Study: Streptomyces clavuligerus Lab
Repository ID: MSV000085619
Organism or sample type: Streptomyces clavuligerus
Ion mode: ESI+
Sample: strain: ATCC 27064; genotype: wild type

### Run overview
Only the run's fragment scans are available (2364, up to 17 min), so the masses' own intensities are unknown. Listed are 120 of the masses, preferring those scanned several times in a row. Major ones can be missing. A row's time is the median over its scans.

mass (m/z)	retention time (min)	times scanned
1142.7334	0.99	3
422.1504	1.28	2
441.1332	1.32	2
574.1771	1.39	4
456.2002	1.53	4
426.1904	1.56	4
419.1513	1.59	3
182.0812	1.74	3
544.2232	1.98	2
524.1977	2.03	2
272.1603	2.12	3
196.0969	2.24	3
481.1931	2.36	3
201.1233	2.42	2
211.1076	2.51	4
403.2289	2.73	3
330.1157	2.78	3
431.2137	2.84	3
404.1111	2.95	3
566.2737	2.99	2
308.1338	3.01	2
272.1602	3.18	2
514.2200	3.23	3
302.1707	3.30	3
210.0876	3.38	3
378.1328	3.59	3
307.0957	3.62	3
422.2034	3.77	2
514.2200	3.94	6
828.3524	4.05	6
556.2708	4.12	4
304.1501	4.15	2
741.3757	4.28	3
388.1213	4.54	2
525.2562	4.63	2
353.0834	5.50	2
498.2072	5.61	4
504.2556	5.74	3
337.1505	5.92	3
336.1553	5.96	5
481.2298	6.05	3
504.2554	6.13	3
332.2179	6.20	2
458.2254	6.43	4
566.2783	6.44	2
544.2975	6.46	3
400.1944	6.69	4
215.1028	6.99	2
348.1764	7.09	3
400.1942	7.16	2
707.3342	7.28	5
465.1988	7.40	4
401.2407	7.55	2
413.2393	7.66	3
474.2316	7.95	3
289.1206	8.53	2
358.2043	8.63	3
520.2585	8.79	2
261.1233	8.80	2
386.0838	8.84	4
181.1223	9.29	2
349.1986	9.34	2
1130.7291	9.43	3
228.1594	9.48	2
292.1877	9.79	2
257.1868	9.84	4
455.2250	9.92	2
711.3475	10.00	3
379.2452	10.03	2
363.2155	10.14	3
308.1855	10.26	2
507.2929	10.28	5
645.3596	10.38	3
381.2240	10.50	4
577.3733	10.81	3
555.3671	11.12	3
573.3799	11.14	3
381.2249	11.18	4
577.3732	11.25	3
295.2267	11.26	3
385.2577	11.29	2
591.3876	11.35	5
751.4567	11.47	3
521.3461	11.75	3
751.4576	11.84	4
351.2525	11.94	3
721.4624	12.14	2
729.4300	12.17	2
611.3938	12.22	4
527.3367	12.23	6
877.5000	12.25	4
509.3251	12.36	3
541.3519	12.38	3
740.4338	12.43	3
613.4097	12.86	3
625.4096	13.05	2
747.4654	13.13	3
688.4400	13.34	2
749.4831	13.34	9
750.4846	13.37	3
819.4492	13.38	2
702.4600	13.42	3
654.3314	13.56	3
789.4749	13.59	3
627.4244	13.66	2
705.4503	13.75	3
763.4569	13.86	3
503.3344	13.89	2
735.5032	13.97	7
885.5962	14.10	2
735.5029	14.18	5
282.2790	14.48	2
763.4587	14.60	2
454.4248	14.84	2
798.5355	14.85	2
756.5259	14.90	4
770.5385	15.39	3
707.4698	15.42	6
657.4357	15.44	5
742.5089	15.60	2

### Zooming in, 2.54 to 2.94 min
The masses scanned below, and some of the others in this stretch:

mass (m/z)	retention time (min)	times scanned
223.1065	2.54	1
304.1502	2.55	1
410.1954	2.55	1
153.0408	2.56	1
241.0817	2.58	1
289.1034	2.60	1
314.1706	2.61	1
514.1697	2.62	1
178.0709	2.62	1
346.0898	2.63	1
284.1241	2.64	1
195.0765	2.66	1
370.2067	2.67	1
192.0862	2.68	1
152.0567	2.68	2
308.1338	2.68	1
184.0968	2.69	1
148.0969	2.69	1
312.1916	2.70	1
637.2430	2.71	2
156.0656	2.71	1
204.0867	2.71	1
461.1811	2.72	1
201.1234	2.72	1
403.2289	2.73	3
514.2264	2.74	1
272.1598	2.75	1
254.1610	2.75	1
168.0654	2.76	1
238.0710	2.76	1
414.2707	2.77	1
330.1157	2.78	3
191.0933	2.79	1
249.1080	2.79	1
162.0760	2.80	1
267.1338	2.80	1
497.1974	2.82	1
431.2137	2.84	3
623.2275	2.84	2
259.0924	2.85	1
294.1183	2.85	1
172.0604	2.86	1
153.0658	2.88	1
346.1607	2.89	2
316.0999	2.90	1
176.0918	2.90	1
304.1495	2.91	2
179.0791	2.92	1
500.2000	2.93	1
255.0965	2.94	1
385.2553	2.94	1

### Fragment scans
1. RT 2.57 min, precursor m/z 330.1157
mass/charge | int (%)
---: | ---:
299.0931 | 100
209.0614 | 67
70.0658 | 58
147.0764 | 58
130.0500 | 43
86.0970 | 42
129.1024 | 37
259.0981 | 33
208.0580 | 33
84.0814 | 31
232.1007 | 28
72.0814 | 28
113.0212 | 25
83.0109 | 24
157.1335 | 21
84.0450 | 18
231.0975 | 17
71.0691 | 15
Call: Tentative composition C12H21NNaO8+. Another ion of the same compound would help confirm this.

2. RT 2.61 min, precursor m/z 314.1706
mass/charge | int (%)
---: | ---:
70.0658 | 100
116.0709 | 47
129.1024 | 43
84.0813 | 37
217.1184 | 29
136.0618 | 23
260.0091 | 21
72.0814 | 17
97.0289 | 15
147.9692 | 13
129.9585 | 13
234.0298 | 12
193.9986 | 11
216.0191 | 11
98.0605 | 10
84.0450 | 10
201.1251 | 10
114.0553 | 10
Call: Fragments with one fitting formula: 136.0618 C5H6N5+, 129.1024 C6H13N2O+, 116.0709 C5H10NO2+, 114.0553 C5H8NO2+, 98.0605 C5H8NO+, 97.0289 C5H5O2+, 84.0813 C5H10N+. No confident formula. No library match.

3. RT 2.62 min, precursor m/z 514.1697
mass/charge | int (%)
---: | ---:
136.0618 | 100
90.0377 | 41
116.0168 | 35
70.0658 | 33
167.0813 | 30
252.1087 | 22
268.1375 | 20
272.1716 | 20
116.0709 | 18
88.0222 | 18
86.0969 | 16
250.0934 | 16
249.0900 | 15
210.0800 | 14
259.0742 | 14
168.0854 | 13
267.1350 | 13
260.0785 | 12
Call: Fragments with one fitting formula: 167.0813 C8H11N2O2+, 136.0618 C5H6N5+, 116.0709 C5H10NO2+, 86.0969 C5H12N+. No confident formula. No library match.

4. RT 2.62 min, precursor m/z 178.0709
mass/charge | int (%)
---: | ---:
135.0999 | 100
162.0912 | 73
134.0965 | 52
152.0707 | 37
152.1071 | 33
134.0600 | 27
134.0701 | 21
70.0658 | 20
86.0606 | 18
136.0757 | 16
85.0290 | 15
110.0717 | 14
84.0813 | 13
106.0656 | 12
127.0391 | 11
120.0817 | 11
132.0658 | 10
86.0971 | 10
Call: Tentative composition C6H12NO5+. Some main peaks are unassigned, so the spectrum may be mixed.

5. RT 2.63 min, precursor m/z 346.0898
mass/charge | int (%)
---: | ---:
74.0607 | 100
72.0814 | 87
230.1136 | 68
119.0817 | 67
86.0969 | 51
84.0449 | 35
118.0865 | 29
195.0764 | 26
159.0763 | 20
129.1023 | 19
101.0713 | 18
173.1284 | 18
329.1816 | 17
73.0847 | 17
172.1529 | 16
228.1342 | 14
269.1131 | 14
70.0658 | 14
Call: Composition C12H21KNO8+; not identified further. Another ion of the same compound would help confirm this.

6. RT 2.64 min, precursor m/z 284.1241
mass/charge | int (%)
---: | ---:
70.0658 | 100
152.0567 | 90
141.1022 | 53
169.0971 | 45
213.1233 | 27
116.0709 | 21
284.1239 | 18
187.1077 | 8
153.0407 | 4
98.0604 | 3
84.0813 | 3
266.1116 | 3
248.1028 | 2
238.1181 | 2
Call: Tentative composition C12H18N3O5+. This spectrum alone may not be enough to confirm it. Confidence 0.81.
Assigned peaks:
70.0658 C4H8N+
116.0709 C5H10NO2+ (loss of C7H8N2O3)
141.1022 C7H13N2O+ (loss of C5H5NO4)
169.0971 C8H13N2O2+ (loss of C4H5NO3)
187.1077 C8H15N2O3+ (loss of C4H3NO2)
213.1233 C10H17N2O3+ (loss of C2HNO2)
284.1239 precursor
Candidates for C12H17N3O5 [M+H]+, with the chance of each:
O=C(O)CNC(=O)C1CCCN1C(=O)C1CCC(=O)N1 (in silico): 0.11
O=C1CCC(C(=O)NCC(=O)N2CCCC2C(=O)O)N1: 0.04
something else: 0.85

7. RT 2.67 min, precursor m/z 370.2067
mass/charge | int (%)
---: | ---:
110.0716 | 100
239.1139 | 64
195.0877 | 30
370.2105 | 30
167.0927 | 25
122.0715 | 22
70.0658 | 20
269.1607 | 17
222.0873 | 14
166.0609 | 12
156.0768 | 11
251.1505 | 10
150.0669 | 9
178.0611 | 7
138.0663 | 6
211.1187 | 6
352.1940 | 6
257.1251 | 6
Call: [M+H]+ of C16H27N5O5; a weak lead is CCC(C)C(NC(=O)C(Cc1cnc[nH]1)NC(=O)C(N)C(C)O)C(=O)O or something close to it. Confidence 0.51. Class: Polypeptides.
Assigned peaks:
70.0658 C4H8N+
110.0716 C5H8N3+
122.0715 C6H8N3+
138.0663 C6H8N3O+
150.0669 C7H8N3O+
156.0768 C6H10N3O2+
166.0609 C7H8N3O2+
167.0927 C7H11N4O+
178.0611 C8H8N3O2+ (loss of C8H20N2O3)
195.0877 C8H11N4O2+ (loss of C8H17NO3)
211.1187 C9H15N4O2+ (loss of C7H13NO3)
222.0873 C10H12N3O3+ (loss of C6H16N2O2)
239.1139 C10H15N4O3+ (loss of C6H13NO2)
251.1505 C12H19N4O2+ (loss of C4H9NO3)
257.1251 C10H17N4O4+ (loss of C6H11NO)
269.1607 C12H21N4O3+ (loss of C4H7NO2)
370.2105 precursor

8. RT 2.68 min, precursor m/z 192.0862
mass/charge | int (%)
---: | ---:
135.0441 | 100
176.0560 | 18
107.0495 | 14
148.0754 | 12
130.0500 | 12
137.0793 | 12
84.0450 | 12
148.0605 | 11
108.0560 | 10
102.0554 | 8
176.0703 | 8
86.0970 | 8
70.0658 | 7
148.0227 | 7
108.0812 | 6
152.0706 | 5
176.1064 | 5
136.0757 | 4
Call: Fragments with one fitting formula: 148.0605 C5H10NO4+, 130.0500 C5H8NO3+, 108.0812 C7H10N+, 108.0560 C5H6N3+, 102.0554 C4H8NO2+, 86.0970 C5H12N+. No confident formula. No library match.

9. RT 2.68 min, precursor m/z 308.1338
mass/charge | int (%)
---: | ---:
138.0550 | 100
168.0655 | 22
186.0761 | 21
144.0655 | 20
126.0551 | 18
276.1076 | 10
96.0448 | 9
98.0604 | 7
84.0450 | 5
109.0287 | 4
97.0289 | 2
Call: [M+H]+ of C12H21NO8; a weak lead is COC1OC(CO)C(O)C(OC(C)C(=O)O)C1NC(C)=O or something close to it. Confidence 0.52. Class: Organooxygen compounds.
Assigned peaks:
84.0450 C4H6NO+
96.0448 C5H6NO+
98.0604 C5H8NO+
126.0551 C6H8NO2+ (loss of C6H14O6)
138.0550 C7H8NO2+
144.0655 C6H10NO3+ (loss of C6H12O5)
168.0655 C8H10NO3+
186.0761 C8H12NO4+ (loss of C4H10O4)
276.1076 C11H18NO7+ (loss of CH4O)
Candidates for C12H21NO8 [M+H]+, with the chance of each:
COC1OC(CO)C(O)C(OC(C)C(=O)O)C1NC(C)=O: 0.37
something else: 0.63

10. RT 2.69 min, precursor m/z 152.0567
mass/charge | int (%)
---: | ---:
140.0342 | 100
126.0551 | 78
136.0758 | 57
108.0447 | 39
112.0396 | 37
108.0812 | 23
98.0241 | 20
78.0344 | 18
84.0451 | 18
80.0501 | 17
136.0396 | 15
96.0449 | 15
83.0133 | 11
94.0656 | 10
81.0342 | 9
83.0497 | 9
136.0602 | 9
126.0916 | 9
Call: Composition C5H6N5O+; not identified further. This scan alone may not settle the call. Some main peaks are unassigned, so the spectrum may be mixed.

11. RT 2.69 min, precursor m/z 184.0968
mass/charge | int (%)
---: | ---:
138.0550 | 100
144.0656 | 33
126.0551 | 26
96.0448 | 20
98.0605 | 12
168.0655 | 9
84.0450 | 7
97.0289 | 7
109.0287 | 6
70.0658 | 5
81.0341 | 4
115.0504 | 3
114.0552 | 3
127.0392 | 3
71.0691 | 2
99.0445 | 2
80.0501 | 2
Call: Composition C9H14NO3+; not identified further. Confidence 0.99.
Assigned peaks:
70.0658 C4H8N+ (loss of C5H6O3)
81.0341 C5H5O+ (loss of C4H9NO2)
84.0450 C4H6NO+ (loss of C5H8O2)
96.0448 C5H6NO+ (loss of C4H8O2)
97.0289 C5H5O2+ (loss of C4H9NO)
98.0605 C5H8NO+ (loss of C4H6O2)
109.0287 C6H5O2+ (loss of C3H9NO)
126.0551 C6H8NO2+ (loss of C3H6O)
138.0550 C7H8NO2+ (loss of C2H6O)
144.0656 C6H10NO3+ (loss of C3H4)
168.0655 C8H10NO3+ (loss of CH4)

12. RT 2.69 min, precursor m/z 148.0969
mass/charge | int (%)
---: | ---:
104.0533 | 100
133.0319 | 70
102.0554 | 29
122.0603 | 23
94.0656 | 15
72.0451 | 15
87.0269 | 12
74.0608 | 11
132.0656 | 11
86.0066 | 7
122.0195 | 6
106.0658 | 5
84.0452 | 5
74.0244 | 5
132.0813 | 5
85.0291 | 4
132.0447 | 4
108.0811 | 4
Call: Composition C6H14NO3+; not identified further. Some main peaks are unassigned, so the spectrum may be mixed.

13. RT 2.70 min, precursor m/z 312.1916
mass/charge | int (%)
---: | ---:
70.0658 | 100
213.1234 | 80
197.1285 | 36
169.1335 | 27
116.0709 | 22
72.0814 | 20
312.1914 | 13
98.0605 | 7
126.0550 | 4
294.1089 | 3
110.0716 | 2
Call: Val-pro-pro, C15H25N3O4, [M+H]+, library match (level 2). SMILES CC(C)C(N)C(=O)N1CCCC1C(=O)N1CCCC1C(=O)O. Compound class: Organic Polymers > Polypeptides.
Assigned peaks:
70.0658 C4H8N+ pyrrolinium (proline/pyrrolidine immonium)
72.0814 C4H10N+ valine immonium
116.0709 C5H10NO2+ (piece *N1CCCC1C(=O)O)
169.1335 C9H17N2O+ (piece *C1CCCN1C(=O)C(N)C(C)C)
197.1285 C10H17N2O2+ (piece *C(=O)C1CCCN1C(=O)C(N)C(C)C)
213.1234 C10H17N2O3+ (piece *N1CCCC1C(=O)N1CCCC1C(=O)O)
312.1914 precursor

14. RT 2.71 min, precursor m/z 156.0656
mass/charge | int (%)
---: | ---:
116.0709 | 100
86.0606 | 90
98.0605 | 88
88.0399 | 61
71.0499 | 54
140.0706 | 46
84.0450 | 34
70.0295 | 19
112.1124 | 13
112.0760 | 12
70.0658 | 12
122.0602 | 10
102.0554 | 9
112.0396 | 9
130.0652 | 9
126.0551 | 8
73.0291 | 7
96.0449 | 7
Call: Composition C7H10NO3+; not identified further. Confidence 1.00.
Assigned peaks:
70.0295 C3H4NO+ (loss of C4H6O2)
70.0658 C4H8N+ (loss of C3H2O3)
71.0499 C4H7O+ (loss of C3H3NO2)
73.0291 C3H5O2+ (loss of C4H5NO)
84.0450 C4H6NO+ (loss of C3H4O2)
86.0606 C4H8NO+ (loss of C3H2O2)
88.0399 C3H6NO2+ (loss of C4H4O)
96.0449 C5H6NO+ (loss of C2H4O2)
98.0605 C5H8NO+ (loss of C2H2O2)
102.0554 C4H8NO2+ (loss of C3H2O)
112.0396 C5H6NO2+ (loss of C2H4O)
112.0760 C6H10NO+ (loss of CO2)
126.0551 C6H8NO2+ (loss of CH2O)

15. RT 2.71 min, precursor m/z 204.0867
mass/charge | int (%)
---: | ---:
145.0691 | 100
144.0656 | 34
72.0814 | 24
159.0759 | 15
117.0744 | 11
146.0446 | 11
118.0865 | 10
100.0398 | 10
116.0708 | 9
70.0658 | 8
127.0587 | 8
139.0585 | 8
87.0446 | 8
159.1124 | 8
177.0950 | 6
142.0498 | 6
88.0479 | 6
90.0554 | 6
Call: C8H14NO5+; most likely C8H13NO5 as [M+H]+. No structure assigned. Some main peaks are unassigned, so the spectrum may be mixed.

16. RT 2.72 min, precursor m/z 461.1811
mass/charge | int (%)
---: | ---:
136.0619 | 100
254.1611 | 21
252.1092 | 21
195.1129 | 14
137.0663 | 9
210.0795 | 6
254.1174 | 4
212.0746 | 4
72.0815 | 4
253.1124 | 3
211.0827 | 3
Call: Fragments with one fitting formula: 136.0619 C5H6N5+. Ranked ion formulas (unconfirmed): C17H29N6O7S+, score 0.20. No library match.

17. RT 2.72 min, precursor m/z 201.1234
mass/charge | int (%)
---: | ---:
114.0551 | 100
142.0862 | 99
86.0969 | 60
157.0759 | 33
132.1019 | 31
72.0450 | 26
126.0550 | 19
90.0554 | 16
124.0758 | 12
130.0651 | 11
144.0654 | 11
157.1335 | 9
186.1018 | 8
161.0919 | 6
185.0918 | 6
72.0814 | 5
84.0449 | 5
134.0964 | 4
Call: Tentative composition C9H17N2O3+. Confidence 0.89.
Assigned peaks:
72.0450 C3H6NO+ (loss of C6H11NO2)
72.0814 C4H10N+ (loss of C5H7NO3)
84.0449 C4H6NO+ (loss of C5H11NO2)
86.0969 C5H12N+ (loss of C4H5NO3)
90.0554 C3H8NO2+ (loss of C6H9NO)
114.0551 C5H8NO2+ (loss of C4H9NO)
124.0758 C7H10NO+ (loss of C2H7NO2)
126.0550 C6H8NO2+ (loss of C3H9NO)
130.0651 C9H8N+
132.1019 C6H14NO2+ (loss of C3H3NO)
142.0862 C7H12NO2+ (loss of C2H5NO)
144.0654 C6H10NO3+ (loss of C3H7N)
157.1335 C8H17N2O+ (loss of CO2)
161.0919 C6H13N2O3+ (loss of C3H4)
185.0918 C8H13N2O3+ (loss of CH4)

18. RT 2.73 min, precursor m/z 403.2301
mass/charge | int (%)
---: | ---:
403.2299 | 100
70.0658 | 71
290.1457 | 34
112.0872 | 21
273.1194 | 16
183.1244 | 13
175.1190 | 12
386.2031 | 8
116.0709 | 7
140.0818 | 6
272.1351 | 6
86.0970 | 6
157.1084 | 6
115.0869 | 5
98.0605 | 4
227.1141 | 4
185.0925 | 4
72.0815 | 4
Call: [M+H]+ of C16H30N6O6; a weak lead is Asp-Arg-Ile, CCC(C)C(NC(=O)C(CCCN=C(N)N)NC(=O)C(N)CC(=O)O)C(=O)O or something close to it. Confidence 0.51.
Assigned peaks:
70.0658 C4H8N+
72.0815 C4H10N+
86.0970 C5H12N+
98.0605 C5H8NO+
112.0872 C5H10N3+
115.0869 C5H11N2O+
116.0709 C5H10NO2+
140.0818 C6H10N3O+
157.1084 C6H13N4O+
175.1190 C6H15N4O2+
183.1244 C8H15N4O+
185.0925 C8H13N2O3+
227.1141 C9H15N4O3+ (loss of C7H16N2O3)
272.1351 C10H18N5O4+ (loss of C6H13NO2)
273.1194 C10H17N4O5+ (loss of C6H14N2O)
290.1457 C10H20N5O5+ (loss of C6H11NO)
386.2031 C16H28N5O6+ (loss of NH3)
403.2299 precursor

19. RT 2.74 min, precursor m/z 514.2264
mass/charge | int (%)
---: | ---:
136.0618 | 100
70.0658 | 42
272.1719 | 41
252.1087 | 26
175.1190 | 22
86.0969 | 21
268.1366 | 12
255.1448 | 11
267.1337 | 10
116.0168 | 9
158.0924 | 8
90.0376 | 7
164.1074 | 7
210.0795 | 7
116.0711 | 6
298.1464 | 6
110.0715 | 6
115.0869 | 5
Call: Fragments with one fitting formula: 164.1074 C10H14NO+, 158.0924 C6H12N3O2+, 136.0618 C5H6N5+, 116.0711 C5H10NO2+, 110.0715 C5H8N3+, 86.0969 C5H12N+. No confident formula. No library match.

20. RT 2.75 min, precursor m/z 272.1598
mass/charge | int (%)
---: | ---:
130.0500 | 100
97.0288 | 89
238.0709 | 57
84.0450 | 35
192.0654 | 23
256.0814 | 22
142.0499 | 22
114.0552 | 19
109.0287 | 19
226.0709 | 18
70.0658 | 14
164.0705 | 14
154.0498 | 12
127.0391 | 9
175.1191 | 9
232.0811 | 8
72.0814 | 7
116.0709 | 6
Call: Fragments with one fitting formula: 154.0498 C7H8NO3+, 142.0499 C6H8NO3+, 130.0500 C5H8NO3+, 127.0391 C6H7O3+, 116.0709 C5H10NO2+, 114.0552 C5H8NO2+, 109.0287 C6H5O2+, 97.0288 C5H5O2+, 84.0450 C4H6NO+. No confident formula. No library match.

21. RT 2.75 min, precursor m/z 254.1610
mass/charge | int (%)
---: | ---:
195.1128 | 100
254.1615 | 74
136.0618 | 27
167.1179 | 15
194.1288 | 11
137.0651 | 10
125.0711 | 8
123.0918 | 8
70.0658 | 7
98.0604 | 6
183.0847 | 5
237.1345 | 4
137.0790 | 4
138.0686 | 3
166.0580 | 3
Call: Composition C11H20N5O2+; not identified further. Confidence 1.00. Class: Carboxylic acids and derivatives.
Assigned peaks:
70.0658 C4H8N+ (loss of C7H12N4O2)
98.0604 C5H8NO+ (loss of C6H12N4O)
123.0918 C7H11N2+ (loss of C4H9N3O2)
125.0711 C6H9N2O+ (loss of C5H11N3O)
136.0618 C5H6N5+ (loss of C6H14O2)
167.1179 C9H15N2O+ (loss of C2H5N3O)
194.1288 C10H16N3O+ (loss of CH4N2O)
195.1128 C10H15N2O2+ (loss of CH5N3)
237.1345 C11H17N4O2+ (loss of NH3)
254.1615 precursor

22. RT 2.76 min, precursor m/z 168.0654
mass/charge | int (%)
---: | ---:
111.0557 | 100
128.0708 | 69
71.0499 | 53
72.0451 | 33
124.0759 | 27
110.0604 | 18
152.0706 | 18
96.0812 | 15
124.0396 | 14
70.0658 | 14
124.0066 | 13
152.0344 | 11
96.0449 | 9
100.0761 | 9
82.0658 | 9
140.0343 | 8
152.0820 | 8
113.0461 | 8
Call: Composition C8H10NO3+; not identified further. Confidence 0.98.
Assigned peaks:
70.0658 C4H8N+ (loss of C4H2O3)
71.0499 C4H7O+ (loss of C4H3NO2)
72.0451 C3H6NO+ (loss of C5H4O2)
82.0658 C5H8N+ (loss of C3H2O3)
96.0449 C5H6NO+ (loss of C3H4O2)
96.0812 C6H10N+ (loss of C2O3)
110.0604 C6H8NO+ (loss of C2H2O2)
124.0396 C6H6NO2+ (loss of C2H4O)
124.0759 C7H10NO+ (loss of CO2)
140.0343 C6H6NO3+ (loss of C2H4)
152.0344 C7H6NO3+ (loss of CH4)

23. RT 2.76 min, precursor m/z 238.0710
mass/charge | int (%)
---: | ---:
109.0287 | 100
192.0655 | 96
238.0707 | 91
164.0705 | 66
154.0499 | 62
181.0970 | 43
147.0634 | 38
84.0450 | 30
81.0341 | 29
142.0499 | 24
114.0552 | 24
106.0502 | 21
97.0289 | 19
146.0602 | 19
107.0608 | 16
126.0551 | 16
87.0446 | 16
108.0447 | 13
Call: Composition C11H12NO5+; not identified further. Confidence 1.00. Class: Carboxylic acids and derivatives.
Assigned peaks:
81.0341 C5H5O+ (loss of C6H7NO4)
84.0450 C4H6NO+ (loss of C7H6O4)
87.0446 C4H7O2+ (loss of C7H5NO3)
97.0289 C5H5O2+ (loss of C6H7NO3)
106.0502 C3H8NO3+ (loss of C8H4O2)
108.0447 C6H6NO+ (loss of C5H6O4)
109.0287 C6H5O2+ (loss of C5H7NO3)
114.0552 C5H8NO2+ (loss of C6H4O3)
126.0551 C6H8NO2+ (loss of C5H4O3)
142.0499 C6H8NO3+ (loss of C5H4O2)
146.0602 C9H8NO+ (loss of C2H4O4)
154.0499 C7H8NO3+ (loss of C4H4O2)
164.0705 C9H10NO2+ (loss of C2H2O3)
192.0655 C10H10NO3+ (loss of CH2O2)
238.0707 precursor

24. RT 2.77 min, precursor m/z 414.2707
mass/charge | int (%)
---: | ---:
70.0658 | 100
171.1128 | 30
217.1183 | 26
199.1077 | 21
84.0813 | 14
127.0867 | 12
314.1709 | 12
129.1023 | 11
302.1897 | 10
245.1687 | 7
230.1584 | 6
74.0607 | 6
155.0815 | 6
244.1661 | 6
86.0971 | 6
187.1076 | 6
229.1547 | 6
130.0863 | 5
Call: C19H36N5O5+; most likely C19H35N5O5 as [M+H]+. No structure assigned. Confidence 0.75.
Assigned peaks:
70.0658 C4H8N+
74.0607 C3H8NO+
84.0813 C5H10N+
86.0971 C5H12N+
127.0867 C6H11N2O+
129.1023 C6H13N2O+
130.0863 C6H12NO2+
155.0815 C7H11N2O2+
171.1128 C8H15N2O2+
187.1076 C8H15N2O3+
199.1077 C9H15N2O3+
217.1183 C9H17N2O4+ (loss of C10H19N3O)
229.1547 C11H21N2O3+ (loss of C8H15N3O2)
244.1661 C11H22N3O3+ (loss of C8H14N2O2)
314.1709 C14H24N3O5+ (loss of C5H12N2)

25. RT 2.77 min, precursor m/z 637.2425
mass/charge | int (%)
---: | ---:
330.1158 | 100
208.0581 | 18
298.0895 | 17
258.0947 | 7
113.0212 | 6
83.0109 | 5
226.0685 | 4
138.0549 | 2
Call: Elutes with scan 9, and the two masses fit one molecule, C12H21NO8, as [M+H]+ there and [2M+Na]+ here. The ion is then C24H42N2NaO16+.
Assigned peaks:
83.0109 C2H4NaO2+
113.0212 C3H6NaO3+
208.0581 C8H11NNaO4+
258.0947 C9H17NNaO6+
298.0895 C11H17NNaO7+
330.1158 C12H21NNaO8+

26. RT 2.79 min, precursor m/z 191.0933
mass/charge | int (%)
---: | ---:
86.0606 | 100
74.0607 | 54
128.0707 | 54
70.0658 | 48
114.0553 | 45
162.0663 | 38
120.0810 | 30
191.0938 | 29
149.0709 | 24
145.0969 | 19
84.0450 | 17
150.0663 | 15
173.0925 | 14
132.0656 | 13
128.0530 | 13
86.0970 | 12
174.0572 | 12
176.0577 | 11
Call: Fragments with one fitting formula: 128.0707 C6H10NO2+, 120.0810 C8H10N+, 114.0553 C5H8NO2+, 86.0970 C5H12N+. No confident formula. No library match.

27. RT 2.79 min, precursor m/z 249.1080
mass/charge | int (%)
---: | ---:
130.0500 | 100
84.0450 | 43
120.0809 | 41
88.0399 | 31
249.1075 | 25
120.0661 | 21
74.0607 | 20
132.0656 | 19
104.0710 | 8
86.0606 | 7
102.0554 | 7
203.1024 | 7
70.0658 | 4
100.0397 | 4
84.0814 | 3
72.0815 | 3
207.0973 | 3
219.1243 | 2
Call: C9H17N2O6+; most likely C9H16N2O6 as [M+H]+. No structure assigned. Confidence 0.99. Class: Carboxylic acids and derivatives.
Assigned peaks:
74.0607 C3H8NO+ (loss of C6H9NO5)
84.0450 C4H6NO+ (loss of C5H11NO5)
86.0606 C4H8NO+ (loss of C5H9NO5)
88.0399 C3H6NO2+ (loss of C6H11NO4)
102.0554 C4H8NO2+ (loss of C5H9NO4)
104.0710 C4H10NO2+ (loss of C5H7NO4)
120.0661 C4H10NO3+ (loss of C5H7NO3)
120.0809 C8H10N+
130.0500 C5H8NO3+ (loss of C4H9NO3)
132.0656 C5H10NO3+ (loss of C4H7NO3)
203.1024 C8H15N2O4+ (loss of CH2O2)
249.1075 precursor

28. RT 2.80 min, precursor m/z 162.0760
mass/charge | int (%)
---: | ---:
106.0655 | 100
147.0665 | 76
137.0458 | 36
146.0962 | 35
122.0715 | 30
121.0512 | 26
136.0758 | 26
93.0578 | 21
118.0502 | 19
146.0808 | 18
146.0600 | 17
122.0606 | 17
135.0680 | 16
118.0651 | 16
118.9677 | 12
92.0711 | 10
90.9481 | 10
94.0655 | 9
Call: Composition C6H12NO4+; not identified further. Another ion of the same compound would help confirm this. Some main peaks are unassigned, so the spectrum may be mixed.

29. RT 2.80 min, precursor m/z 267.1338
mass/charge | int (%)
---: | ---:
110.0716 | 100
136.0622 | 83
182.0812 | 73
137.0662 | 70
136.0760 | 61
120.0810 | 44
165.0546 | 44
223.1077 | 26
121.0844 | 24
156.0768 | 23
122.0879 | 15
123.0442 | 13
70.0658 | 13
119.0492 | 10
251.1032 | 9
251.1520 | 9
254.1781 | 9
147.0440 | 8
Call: Tentative composition C13H19N2O4+.

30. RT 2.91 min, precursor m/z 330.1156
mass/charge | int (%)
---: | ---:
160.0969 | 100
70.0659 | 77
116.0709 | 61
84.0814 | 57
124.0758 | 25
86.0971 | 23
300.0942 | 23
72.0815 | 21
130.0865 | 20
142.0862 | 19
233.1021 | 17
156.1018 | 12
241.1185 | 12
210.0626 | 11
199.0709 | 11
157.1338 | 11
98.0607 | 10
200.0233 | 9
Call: C12H21NNaO8+; most likely C12H21NO8 as [M+Na]+. No structure assigned. Confidence 0.91. Class: Organooxygen compounds. This scan alone may not settle the call.
Assigned peaks:
70.0659 C4H8N+
72.0815 C4H10N+
84.0814 C5H10N+
86.0971 C5H12N+
98.0607 C5H8NO+
116.0709 C5H10NO2+
124.0758 C7H10NO+
130.0865 C6H12NO2+
142.0862 C7H12NO2+ (loss of C5H9NaO6)
156.1018 C8H14NO2+ (loss of C4H7NaO6)
160.0969 C7H14NO3+ (loss of C5H7NaO5)
233.1021 C10H17O6+ (loss of C2H4NNaO2)
Candidates for C12H21NO8 [M+Na]+, with the chance of each:
COC1OC(CO)C(O)C(OC(C)C(=O)O)C1NC(C)=O: 0.44
something else: 0.56

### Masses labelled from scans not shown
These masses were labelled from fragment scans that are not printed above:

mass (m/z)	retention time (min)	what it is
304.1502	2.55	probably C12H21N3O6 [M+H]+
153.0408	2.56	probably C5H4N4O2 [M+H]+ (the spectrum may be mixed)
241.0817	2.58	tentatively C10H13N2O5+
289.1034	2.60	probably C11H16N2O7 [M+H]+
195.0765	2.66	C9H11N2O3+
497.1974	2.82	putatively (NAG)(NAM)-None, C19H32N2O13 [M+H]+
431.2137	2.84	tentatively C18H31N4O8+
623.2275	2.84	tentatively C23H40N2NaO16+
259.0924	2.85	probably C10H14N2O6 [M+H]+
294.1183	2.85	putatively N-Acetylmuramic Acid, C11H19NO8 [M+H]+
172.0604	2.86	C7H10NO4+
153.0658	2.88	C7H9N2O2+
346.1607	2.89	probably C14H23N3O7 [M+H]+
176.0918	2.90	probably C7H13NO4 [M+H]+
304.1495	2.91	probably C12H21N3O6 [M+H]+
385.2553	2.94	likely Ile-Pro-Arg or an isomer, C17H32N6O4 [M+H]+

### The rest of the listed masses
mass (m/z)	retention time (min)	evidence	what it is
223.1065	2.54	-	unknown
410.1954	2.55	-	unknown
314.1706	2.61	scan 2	unknown
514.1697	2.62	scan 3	unknown
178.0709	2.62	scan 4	tentatively C6H12NO5+ (the spectrum may be mixed)
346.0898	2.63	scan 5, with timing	probably [M+K]+ of the molecule that gives 308.1338 (tentatively COC1OC(CO)C(O)C(OC(C)C(=O)O)C1NC(C)=O or an isomer)
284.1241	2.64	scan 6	tentatively C12H18N3O5+
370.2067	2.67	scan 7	tentatively CCC(C)C(NC(=O)C(Cc1cnc[nH]1)NC(=O)C(N)C(C)O)C(=O)O or an isomer, C16H27N5O5 [M+H]+
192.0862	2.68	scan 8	unknown
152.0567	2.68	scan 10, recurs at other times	probably C5H6N5O+ (the spectrum may be mixed) (perhaps background, or a peak's tail)
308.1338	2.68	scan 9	tentatively COC1OC(CO)C(O)C(OC(C)C(=O)O)C1NC(C)=O or an isomer, C12H21NO8 [M+H]+
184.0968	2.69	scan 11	C9H14NO3+
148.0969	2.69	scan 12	probably C6H14NO3+ (the spectrum may be mixed)
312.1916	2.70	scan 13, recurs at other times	putatively Val-pro-pro, C15H25N3O4 [M+H]+ (perhaps background, or a peak's tail)
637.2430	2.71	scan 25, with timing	probably [2M+Na]+ of the molecule that gives 308.1338 (tentatively COC1OC(CO)C(O)C(OC(C)C(=O)O)C1NC(C)=O or an isomer)
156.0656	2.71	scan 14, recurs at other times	C7H10NO3+ (perhaps background, or a peak's tail)
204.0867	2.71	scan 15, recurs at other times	probably C8H13NO5 [M+H]+ (the spectrum may be mixed) (perhaps background, or a peak's tail)
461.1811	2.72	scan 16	unknown
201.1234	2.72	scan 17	tentatively C9H17N2O3+
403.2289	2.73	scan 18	tentatively Asp-Arg-Ile or an isomer, C16H30N6O6 [M+H]+
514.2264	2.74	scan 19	unknown
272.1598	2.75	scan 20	unknown
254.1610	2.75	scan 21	C11H20N5O2+
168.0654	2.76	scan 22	C8H10NO3+
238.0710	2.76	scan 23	C11H12NO5+
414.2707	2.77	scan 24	probably C19H35N5O5 [M+H]+
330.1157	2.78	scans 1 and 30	probably C12H21NO8 [M+Na]+
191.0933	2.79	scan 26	unknown
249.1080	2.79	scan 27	probably C9H16N2O6 [M+H]+
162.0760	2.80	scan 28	probably C6H12NO4+ (the spectrum may be mixed)
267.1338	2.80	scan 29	tentatively C13H19N2O4+
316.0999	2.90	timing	probably [M+Na]+ of the molecule that gives 294.1183 (putatively N-Acetylmuramic Acid)
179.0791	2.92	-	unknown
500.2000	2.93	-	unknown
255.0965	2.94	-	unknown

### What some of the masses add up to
- At 2.68 min, 3 masses probably come from one molecule, tentatively COC1OC(CO)C(O)C(OC(C)C(=O)O)C1NC(C)=O or an isomer (C12H21NO8): 308.1338 [M+H]+, 346.0898 [M+K]+ and 637.2430 [2M+Na]+.
- At 2.85 min, 2 masses probably come from one molecule, putatively N-Acetylmuramic Acid (C11H19NO8): 294.1183 [M+H]+ and 316.0999 [M+Na]+.